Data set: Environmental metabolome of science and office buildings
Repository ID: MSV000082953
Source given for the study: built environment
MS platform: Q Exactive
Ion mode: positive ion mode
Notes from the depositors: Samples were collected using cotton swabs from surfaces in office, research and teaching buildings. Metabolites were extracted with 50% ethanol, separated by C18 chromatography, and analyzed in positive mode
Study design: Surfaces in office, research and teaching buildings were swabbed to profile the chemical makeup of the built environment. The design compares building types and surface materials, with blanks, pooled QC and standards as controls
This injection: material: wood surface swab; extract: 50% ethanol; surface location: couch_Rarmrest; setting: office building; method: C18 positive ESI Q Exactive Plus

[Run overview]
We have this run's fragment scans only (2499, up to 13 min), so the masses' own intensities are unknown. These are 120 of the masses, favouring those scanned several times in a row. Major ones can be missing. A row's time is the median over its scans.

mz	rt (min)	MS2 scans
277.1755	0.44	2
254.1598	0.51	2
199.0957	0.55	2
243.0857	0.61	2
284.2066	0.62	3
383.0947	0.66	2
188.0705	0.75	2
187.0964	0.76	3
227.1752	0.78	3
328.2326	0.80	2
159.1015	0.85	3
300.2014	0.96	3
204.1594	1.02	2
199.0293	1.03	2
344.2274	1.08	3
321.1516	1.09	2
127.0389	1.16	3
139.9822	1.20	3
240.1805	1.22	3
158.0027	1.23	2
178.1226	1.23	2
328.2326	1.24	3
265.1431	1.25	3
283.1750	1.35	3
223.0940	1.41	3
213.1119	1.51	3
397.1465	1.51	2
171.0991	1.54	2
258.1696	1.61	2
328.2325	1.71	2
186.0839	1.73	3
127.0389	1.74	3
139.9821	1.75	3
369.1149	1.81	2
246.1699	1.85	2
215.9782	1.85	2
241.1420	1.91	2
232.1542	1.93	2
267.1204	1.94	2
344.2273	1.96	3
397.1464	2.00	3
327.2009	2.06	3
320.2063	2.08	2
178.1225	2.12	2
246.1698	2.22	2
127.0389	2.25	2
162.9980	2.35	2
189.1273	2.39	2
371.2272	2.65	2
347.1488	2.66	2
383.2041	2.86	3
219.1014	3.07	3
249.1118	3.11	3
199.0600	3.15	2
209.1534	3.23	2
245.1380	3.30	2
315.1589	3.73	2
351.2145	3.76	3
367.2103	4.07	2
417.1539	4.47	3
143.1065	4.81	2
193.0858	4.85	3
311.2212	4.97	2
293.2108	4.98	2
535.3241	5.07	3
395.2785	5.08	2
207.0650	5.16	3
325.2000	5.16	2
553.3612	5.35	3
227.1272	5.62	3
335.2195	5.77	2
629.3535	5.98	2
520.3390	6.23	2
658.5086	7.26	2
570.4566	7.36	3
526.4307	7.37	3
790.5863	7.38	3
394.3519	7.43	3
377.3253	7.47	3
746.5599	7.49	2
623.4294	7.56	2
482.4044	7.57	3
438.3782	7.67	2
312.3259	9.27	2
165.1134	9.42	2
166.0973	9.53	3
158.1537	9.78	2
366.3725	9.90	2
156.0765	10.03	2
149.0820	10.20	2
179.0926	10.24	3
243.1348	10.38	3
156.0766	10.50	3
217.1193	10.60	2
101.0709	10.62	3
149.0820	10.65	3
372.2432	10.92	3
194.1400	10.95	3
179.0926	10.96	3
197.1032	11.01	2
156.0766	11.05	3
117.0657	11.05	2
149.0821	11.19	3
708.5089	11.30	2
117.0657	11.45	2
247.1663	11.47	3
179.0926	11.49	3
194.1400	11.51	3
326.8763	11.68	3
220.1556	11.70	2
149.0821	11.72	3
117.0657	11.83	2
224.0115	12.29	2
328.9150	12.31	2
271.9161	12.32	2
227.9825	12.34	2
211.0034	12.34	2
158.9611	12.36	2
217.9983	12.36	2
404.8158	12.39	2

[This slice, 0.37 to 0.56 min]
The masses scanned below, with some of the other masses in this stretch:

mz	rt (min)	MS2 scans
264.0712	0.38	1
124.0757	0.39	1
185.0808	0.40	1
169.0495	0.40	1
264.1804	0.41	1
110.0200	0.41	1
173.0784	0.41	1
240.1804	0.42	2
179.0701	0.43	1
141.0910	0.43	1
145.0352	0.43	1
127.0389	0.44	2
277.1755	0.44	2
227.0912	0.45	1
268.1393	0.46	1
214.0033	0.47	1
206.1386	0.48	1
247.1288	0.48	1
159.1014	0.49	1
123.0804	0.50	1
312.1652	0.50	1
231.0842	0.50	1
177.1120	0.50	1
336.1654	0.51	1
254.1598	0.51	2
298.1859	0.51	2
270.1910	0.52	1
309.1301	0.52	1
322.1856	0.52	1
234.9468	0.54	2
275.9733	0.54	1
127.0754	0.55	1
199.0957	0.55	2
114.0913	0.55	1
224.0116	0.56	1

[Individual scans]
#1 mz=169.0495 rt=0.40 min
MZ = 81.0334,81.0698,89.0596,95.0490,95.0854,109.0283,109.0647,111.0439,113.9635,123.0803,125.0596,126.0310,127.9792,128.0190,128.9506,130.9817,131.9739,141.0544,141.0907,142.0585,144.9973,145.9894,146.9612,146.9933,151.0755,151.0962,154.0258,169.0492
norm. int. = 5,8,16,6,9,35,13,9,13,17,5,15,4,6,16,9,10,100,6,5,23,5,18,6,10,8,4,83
C8H9O4+; most likely C8H8O4 as [M+H]+. No structure assigned. (p = 0.94).
Structure candidates for C8H8O4 [M+H]+, most likely first: 2,6-Dimethoxyquinone, COC1=CC(=O)C=C(OC)C1=O, p=9%; 2,5-dihydroxy-4-methoxybenzaldehyde, COc1cc(O)c(C=O)cc1O, p=5%; other, p=86%
Fragment ions: 169.0492 = precursor; 141.0544 = C7H9O3+; 126.0310 = C6H6O3+•; 125.0596 = C7H9O2+; 111.0439 = C6H7O2+; 109.0283 = C6H5O2+; 95.0490 = C6H7O+; 81.0698 = C6H9+; 81.0334 = C5H5O+

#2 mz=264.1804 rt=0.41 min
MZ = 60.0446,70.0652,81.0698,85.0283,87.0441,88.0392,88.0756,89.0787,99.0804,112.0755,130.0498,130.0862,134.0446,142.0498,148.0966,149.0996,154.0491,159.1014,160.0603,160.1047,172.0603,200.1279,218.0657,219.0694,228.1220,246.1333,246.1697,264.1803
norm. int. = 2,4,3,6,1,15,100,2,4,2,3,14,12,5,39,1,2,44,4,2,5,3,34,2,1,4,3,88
Ion formula probably C12H26NO5+. (p = 0.83).
Fragment ions: 264.1803 = precursor; 159.1014 = C8H15O3+; 148.0966 = C6H14NO3+; 142.0498 = C6H8NO3+; 134.0446 = C4H8NO4+; 130.0862 = C6H12NO2+; 99.0804 = C6H11O+; 88.0756 = C4H10NO+; 88.0392 = C3H6NO2+; 85.0283 = C4H5O2+; 70.0652 = C4H8N+

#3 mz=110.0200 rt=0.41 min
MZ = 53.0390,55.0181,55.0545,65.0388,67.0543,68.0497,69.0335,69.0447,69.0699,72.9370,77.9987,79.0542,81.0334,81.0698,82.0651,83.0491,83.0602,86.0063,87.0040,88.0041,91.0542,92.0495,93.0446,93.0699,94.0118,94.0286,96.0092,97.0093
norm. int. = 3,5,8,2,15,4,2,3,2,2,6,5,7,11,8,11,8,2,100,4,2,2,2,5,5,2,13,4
Likely inorganic or metal-containing ion. This scan alone may not settle the call. (p = 0.89)

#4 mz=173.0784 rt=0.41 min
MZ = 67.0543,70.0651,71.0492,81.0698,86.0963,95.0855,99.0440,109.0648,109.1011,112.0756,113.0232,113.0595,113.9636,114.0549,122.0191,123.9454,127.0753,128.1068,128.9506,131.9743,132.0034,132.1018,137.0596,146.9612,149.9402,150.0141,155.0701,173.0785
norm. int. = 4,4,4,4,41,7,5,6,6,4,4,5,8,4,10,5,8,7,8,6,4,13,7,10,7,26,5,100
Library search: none. Formula: undetermined. Fragments with one fitting formula: 114.0549 C5H8NO2+, 113.0232 C5H5O3+, 99.0440 C5H7O2+, 70.0651 C4H8N+.

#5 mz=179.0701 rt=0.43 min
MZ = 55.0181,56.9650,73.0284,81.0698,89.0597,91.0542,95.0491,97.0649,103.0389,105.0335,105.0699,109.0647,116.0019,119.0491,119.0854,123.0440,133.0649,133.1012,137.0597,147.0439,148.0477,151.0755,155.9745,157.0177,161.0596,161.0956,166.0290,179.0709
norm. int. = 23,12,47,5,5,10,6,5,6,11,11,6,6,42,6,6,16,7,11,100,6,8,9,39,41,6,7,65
C10H11O3+; most likely C10H10O3 as [M+H]+. No structure assigned. (p = 0.80).
Structure candidates for C10H10O3 [M+H]+, most likely first: Methyl 4-hydroxycinnamate, COC(=O)C=Cc1ccc(O)cc1, p=15%; Coniferyl aldehyde, COc1cc(C=CC=O)ccc1O, p=14%; 3-(3-hydroxy-4-methoxyphenyl)prop-2-enal, COc1ccc(C=CC=O)cc1O, p=3%; other, p=68%
Fragment ions: 179.0709 = precursor; 161.0596 = C10H9O2+; 151.0755 = C9H11O2+; 147.0439 = C9H7O2+; 137.0597 = C8H9O2+; 133.0649 = C9H9O+; 123.0440 = C7H7O2+; 119.0491 = C8H7O+; 109.0647 = C7H9O+; 105.0699 = C8H9+; 105.0335 = C7H5O+; 103.0389 = C4H7O3+; 97.0649 = C6H9O+; 95.0491 = C6H7O+; 91.0542 = C7H7+; 81.0698 = C6H9+; 73.0284 = C3H5O2+; 55.0181 = C3H3O+

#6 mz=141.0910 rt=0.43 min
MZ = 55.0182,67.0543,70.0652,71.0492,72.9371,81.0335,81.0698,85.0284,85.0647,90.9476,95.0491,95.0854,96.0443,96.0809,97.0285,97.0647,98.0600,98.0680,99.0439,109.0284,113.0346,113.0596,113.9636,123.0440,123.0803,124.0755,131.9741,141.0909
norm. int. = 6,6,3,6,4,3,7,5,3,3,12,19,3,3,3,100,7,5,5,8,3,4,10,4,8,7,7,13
Composition C8H13O2+; not identified further. (p = 0.99).
Fragment ions: 141.0909 = precursor; 123.0803 = C8H11O+; 99.0439 = C5H7O2+; 97.0647 = C6H9O+; 95.0854 = C7H11+; 95.0491 = C6H7O+; 85.0284 = C4H5O2+; 81.0698 = C6H9+; 71.0492 = C4H7O+; 67.0543 = C5H7+; 55.0182 = C3H3O+

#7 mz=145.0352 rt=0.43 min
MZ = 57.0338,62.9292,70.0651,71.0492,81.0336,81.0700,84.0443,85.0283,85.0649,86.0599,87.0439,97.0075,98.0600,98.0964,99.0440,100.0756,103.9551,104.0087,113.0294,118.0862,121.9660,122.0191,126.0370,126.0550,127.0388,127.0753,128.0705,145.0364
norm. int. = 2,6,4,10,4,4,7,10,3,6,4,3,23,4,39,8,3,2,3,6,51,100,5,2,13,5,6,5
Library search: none. Formula: undetermined. Fragments with one fitting formula: 99.0440 C5H7O2+, 85.0283 C4H5O2+, 84.0443 C4H6NO+, 71.0492 C4H7O+.

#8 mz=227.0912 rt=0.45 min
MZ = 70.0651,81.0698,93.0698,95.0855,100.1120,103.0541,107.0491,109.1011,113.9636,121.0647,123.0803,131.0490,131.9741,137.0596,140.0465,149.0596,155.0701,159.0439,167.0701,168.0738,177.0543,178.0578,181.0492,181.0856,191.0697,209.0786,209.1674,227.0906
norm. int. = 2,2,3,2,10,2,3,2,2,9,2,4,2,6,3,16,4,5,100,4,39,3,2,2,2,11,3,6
C11H15O5+; most likely C11H14O5 as [M+H]+. No structure assigned. (p = 0.99).
Fragment ions: 227.0906 = precursor; 177.0543 = C10H9O3+; 167.0701 = C9H11O3+; 159.0439 = C10H7O2+; 149.0596 = C9H9O2+; 137.0596 = C8H9O2+; 121.0647 = C8H9O+

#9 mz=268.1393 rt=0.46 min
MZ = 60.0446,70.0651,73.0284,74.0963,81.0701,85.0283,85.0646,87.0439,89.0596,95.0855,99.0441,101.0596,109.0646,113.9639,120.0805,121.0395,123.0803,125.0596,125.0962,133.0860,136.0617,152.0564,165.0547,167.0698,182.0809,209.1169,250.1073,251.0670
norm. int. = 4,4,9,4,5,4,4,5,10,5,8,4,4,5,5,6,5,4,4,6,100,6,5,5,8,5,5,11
Ion formula probably C10H22NO7+. This scan alone may not settle the call.

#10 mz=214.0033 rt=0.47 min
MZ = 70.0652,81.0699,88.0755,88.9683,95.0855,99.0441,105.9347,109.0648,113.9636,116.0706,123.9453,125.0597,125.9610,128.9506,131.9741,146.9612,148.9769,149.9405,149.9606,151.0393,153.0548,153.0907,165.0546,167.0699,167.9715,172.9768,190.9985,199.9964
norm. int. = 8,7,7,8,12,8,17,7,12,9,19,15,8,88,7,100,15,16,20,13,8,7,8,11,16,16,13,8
Likely inorganic or metal-containing ion. (p = 0.80)

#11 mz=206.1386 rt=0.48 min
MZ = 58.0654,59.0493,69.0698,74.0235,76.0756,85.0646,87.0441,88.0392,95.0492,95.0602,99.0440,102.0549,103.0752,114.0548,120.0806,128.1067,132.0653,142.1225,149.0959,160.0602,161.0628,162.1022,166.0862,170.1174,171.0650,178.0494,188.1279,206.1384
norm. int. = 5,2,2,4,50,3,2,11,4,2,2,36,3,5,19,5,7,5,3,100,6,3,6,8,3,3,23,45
Likely Dexpanthenol, CC(C)(CO)C(O)C(=O)NCCCO (C9H19NO4, [M+H]+). (p = 0.76).
Structure candidates for C9H19NO4 [M+H]+, most likely first: Dexpanthenol, CC(C)(CO)C(O)C(=O)NCCCO, p=76%; other, p=24%
Fragment ions: 206.1384 = precursor; 188.1279 = C9H18NO3+; 170.1174 = C9H16NO2+; 142.1225 = C8H16NO+; 132.0653 = C5H10NO3+; 128.1067 = C7H14NO+; 120.0806 = C8H10N+; 102.0549 = C4H8NO2+; 88.0392 = C3H6NO2+; 76.0756 = C3H10NO+; 74.0235 = C2H4NO2+; 58.0654 = C3H8N+

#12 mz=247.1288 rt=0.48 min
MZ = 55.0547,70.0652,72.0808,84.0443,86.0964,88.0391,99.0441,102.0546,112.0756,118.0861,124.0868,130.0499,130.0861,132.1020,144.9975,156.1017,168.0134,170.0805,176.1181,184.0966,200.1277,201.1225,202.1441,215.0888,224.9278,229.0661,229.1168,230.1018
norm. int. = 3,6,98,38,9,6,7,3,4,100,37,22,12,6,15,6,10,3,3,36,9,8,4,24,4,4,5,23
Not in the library, but it fragments like gamma-Glutamylleucine (CC(C)CC(NC(=O)CCC(N)C(=O)O)C(=O)O) offset by -14.0157 = -CH2. So [M+H]+ of C10H18N2O5. Treat the relationship as a lead only.
Fragment ions: 230.1018 = C10H16NO5+; 184.0966 = C9H14NO3+; 156.1017 = C8H14NO2+; 132.1020 = C6H14NO2+; 130.0499 = C5H8NO3+; 118.0861 = C5H12NO2+; 102.0546 = C4H8NO2+; 88.0391 = C3H6NO2+; 86.0964 = C5H12N+; 84.0443 = C4H6NO+; 72.0808 = C4H10N+

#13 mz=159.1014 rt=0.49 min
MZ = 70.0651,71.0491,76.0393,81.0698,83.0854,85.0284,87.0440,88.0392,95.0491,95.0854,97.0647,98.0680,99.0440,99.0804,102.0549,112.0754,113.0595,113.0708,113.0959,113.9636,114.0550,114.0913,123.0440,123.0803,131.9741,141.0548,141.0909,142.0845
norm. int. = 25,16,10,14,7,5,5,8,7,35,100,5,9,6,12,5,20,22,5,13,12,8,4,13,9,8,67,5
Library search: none. Formula: undetermined. Precursor loses H2O to 141.0909, 2 H2O to 123.0803, C2H6O to 113.0595, CH2O2 + H2O to 95.0854. Fragments with one fitting formula: 141.0909 C8H13O2+, 114.0913 C6H12NO+, 114.0550 C5H8NO2+, 113.0708 C5H9N2O+, 113.0595 C6H9O2+, 102.0549 C4H8NO2+, 99.0804 C6H11O+, 99.0440 C5H7O2+, 97.0647 C6H9O+, 95.0854 C7H11+, 88.0392 C3H6NO2+, 85.0284 C4H5O2+, 83.0854 C6H11+, 81.0698 C6H9+, 71.0491 C4H7O+.

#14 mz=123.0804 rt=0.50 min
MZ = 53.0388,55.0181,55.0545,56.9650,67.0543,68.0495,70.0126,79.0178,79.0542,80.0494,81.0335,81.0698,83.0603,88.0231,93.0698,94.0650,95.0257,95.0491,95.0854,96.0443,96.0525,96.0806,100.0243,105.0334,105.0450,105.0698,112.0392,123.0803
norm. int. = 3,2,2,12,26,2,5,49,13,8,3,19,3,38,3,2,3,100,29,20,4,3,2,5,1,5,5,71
Composition C8H11O+; not identified further. Possibly formed in the source. (p = 0.99).
Fragment ions: 123.0803 = precursor; 105.0698 = C8H9+; 95.0854 = C7H11+; 95.0491 = C6H7O+; 81.0698 = C6H9+; 79.0542 = C6H7+; 79.0178 = C5H3O+; 67.0543 = C5H7+

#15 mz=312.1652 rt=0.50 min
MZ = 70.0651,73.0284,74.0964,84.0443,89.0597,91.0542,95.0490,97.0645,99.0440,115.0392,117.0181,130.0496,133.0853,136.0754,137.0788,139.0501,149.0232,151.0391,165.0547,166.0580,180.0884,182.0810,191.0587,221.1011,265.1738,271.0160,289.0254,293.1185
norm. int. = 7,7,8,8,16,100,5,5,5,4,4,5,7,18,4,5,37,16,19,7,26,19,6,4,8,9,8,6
Ion formula probably C12H26NO8+. This scan alone may not settle the call. (p = 0.82).
Fragment ions: 182.0810 = C9H12NO3+; 165.0547 = C9H9O3+; 151.0391 = C8H7O3+; 149.0232 = C8H5O3+; 136.0754 = C8H10NO+; 133.0853 = C6H13O3+; 130.0496 = C5H8NO3+; 117.0181 = C4H5O4+; 115.0392 = C5H7O3+; 99.0440 = C5H7O2+; 97.0645 = C6H9O+; 95.0490 = C6H7O+; 91.0542 = C7H7+; 89.0597 = C4H9O2+; 84.0443 = C4H6NO+; 74.0964 = C4H12N+; 73.0284 = C3H5O2+; 70.0651 = C4H8N+

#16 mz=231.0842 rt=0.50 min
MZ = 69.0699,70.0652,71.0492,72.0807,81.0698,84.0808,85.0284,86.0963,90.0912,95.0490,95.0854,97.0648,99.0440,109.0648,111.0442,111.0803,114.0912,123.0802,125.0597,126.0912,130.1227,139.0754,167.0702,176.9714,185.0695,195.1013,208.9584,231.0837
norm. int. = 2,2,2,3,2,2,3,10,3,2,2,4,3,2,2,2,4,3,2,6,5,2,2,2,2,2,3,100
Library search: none. Formula: undetermined. Fragments with one fitting formula: 126.0912 C7H12NO+, 123.0802 C8H11O+, 111.0803 C7H11O+, 95.0490 C6H7O+, 84.0808 C5H10N+, 81.0698 C6H9+, 72.0807 C4H10N+, 71.0492 C4H7O+, 70.0652 C4H8N+, 69.0699 C5H9+. Commonly read as 84.0808 (lysine or pipecolate immonium), 70.0652 (proline immonium), though other structures fit.

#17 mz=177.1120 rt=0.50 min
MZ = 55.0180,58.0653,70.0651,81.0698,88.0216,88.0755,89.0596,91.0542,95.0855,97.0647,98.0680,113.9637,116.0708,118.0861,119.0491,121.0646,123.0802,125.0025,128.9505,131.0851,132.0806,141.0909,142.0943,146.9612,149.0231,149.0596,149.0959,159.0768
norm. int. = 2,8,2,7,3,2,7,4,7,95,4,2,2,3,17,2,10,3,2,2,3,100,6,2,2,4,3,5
C8H17O4+; most likely C8H16O4 as [M+H]+. No structure assigned. (p = 0.95).
Structure candidates for C8H16O4 [M+H]+, most likely first: CC(O)C1(O)CCC(O)OC1C (in silico), p=18%; 2,3-Dihydropyrenophorolic acid, CC(O)CCC(O)CCC(=O)O, p=4%; other, p=78%
Fragment ions: 141.0909 = C8H13O2+; 123.0802 = C8H11O+; 97.0647 = C6H9O+; 95.0855 = C7H11+; 91.0542 = C7H7+; 89.0596 = C4H9O2+; 81.0698 = C6H9+

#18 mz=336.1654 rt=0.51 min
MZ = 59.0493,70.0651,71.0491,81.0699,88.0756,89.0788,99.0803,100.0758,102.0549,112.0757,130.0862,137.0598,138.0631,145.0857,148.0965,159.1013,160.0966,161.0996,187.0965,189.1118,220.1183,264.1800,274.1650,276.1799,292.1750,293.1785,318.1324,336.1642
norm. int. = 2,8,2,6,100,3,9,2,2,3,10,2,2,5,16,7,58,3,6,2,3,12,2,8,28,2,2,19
Ion formula probably C14H26NO8+. (p = 0.63).
Fragment ions: 336.1642 = precursor; 292.1750 = C13H26NO6+; 264.1800 = C12H26NO5+; 187.0965 = C9H15O4+; 160.0966 = C7H14NO3+; 159.1013 = C8H15O3+; 148.0965 = C6H14NO3+; 145.0857 = C7H13O3+; 130.0862 = C6H12NO2+; 99.0803 = C6H11O+; 88.0756 = C4H10NO+; 81.0699 = C6H9+; 70.0651 = C4H8N+

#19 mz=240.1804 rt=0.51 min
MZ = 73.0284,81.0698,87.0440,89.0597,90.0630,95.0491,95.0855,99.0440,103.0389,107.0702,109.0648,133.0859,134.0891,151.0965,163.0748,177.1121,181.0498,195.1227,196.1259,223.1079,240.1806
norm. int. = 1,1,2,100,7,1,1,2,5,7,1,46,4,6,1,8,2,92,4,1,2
Likely 3,6,9,12-Tetraoxatetradecan-1-ol, CCOCCOCCOCCOCCO (C10H22O5, [M+NH4]+). (p = 0.73). Likely class: Organooxygen compounds.
Structure candidates for C10H22O5 [M+NH4]+, most likely first: 3,6,9,12-Tetraoxatetradecan-1-ol, CCOCCOCCOCCOCCO, p=73%; other, p=27%
Fragment ions: 240.1806 = precursor; 195.1227 = C8H19O5+; 177.1121 = C8H17O4+; 151.0965 = C6H15O4+; 107.0702 = C4H11O3+; 103.0389 = C4H7O3+; 89.0597 = C4H9O2+

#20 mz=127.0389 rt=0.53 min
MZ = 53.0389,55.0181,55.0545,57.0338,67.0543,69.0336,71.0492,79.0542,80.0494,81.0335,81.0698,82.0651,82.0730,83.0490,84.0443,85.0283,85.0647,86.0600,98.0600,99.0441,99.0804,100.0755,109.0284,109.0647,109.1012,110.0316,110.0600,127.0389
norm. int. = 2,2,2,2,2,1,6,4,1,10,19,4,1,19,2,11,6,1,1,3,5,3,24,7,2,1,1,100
Composition C6H7O3+; not identified further. (p = 1.00).
Fragment ions: 127.0389 = precursor; 109.0284 = C6H5O2+; 99.0441 = C5H7O2+; 85.0283 = C4H5O2+; 83.0490 = C5H7O+; 81.0335 = C5H5O+; 71.0492 = C4H7O+; 69.0336 = C4H5O+; 57.0338 = C3H5O+; 55.0545 = C4H7+; 55.0181 = C3H3O+; 53.0389 = C4H5+

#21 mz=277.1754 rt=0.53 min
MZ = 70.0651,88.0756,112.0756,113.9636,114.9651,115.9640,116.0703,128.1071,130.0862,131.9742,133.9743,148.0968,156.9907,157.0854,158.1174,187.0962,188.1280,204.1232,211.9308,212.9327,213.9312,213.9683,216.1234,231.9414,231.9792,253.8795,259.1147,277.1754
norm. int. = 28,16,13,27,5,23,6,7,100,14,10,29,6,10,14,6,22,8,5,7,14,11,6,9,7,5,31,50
Ion formula probably C12H25N2O5+. (p = 0.68). Likely class: Carboxylic acids and derivatives.
Fragment ions: 277.1754 = precursor; 216.1234 = C10H18NO4+; 204.1232 = C9H18NO4+; 188.1280 = C9H18NO3+; 187.0962 = C9H15O4+; 158.1174 = C8H16NO2+; 157.0854 = C8H13O3+; 148.0968 = C6H14NO3+; 130.0862 = C6H12NO2+; 128.1071 = C7H14NO+; 116.0703 = C5H10NO2+; 112.0756 = C6H10NO+; 88.0756 = C4H10NO+; 70.0651 = C4H8N+

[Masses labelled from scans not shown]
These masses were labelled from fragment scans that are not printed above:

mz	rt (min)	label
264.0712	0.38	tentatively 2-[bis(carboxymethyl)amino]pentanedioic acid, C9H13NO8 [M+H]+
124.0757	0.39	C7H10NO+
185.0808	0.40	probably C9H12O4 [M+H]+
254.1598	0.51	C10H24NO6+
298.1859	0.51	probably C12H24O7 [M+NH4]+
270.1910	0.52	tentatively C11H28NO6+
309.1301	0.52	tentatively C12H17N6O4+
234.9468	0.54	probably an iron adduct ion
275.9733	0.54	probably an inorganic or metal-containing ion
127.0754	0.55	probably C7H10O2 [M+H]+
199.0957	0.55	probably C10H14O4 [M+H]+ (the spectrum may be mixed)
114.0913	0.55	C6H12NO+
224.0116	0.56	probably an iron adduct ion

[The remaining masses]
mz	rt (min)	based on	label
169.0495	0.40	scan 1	probably C8H8O4 [M+H]+
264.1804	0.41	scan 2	tentatively C12H26NO5+
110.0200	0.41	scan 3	probably an inorganic or metal-containing ion
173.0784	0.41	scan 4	not assigned
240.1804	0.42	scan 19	likely 3,6,9,12-Tetraoxatetradecan-1-ol, C10H22O5 [M+NH4]+, usually a lab contaminant
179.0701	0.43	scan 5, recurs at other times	probably C10H10O3 [M+H]+ (perhaps background, or a peak's tail)
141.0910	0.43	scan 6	C8H13O2+
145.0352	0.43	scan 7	not assigned
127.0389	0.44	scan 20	C6H7O3+
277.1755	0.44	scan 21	tentatively C12H25N2O5+
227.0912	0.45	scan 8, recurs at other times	probably C11H14O5 [M+H]+ (perhaps background, or a peak's tail)
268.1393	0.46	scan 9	tentatively C10H22NO7+
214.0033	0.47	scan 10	probably an inorganic or metal-containing ion
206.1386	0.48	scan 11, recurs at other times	likely Dexpanthenol, C9H19NO4 [M+H]+ (perhaps background, or a peak's tail)
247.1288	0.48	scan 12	probably C10H18N2O5 [M+H]+
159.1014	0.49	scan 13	not assigned
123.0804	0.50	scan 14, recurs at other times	C8H11O+ (perhaps background, or a peak's tail)
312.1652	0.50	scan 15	tentatively C12H26NO8+
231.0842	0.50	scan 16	not assigned
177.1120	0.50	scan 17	probably C8H16O4 [M+H]+
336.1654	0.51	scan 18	tentatively C14H26NO8+
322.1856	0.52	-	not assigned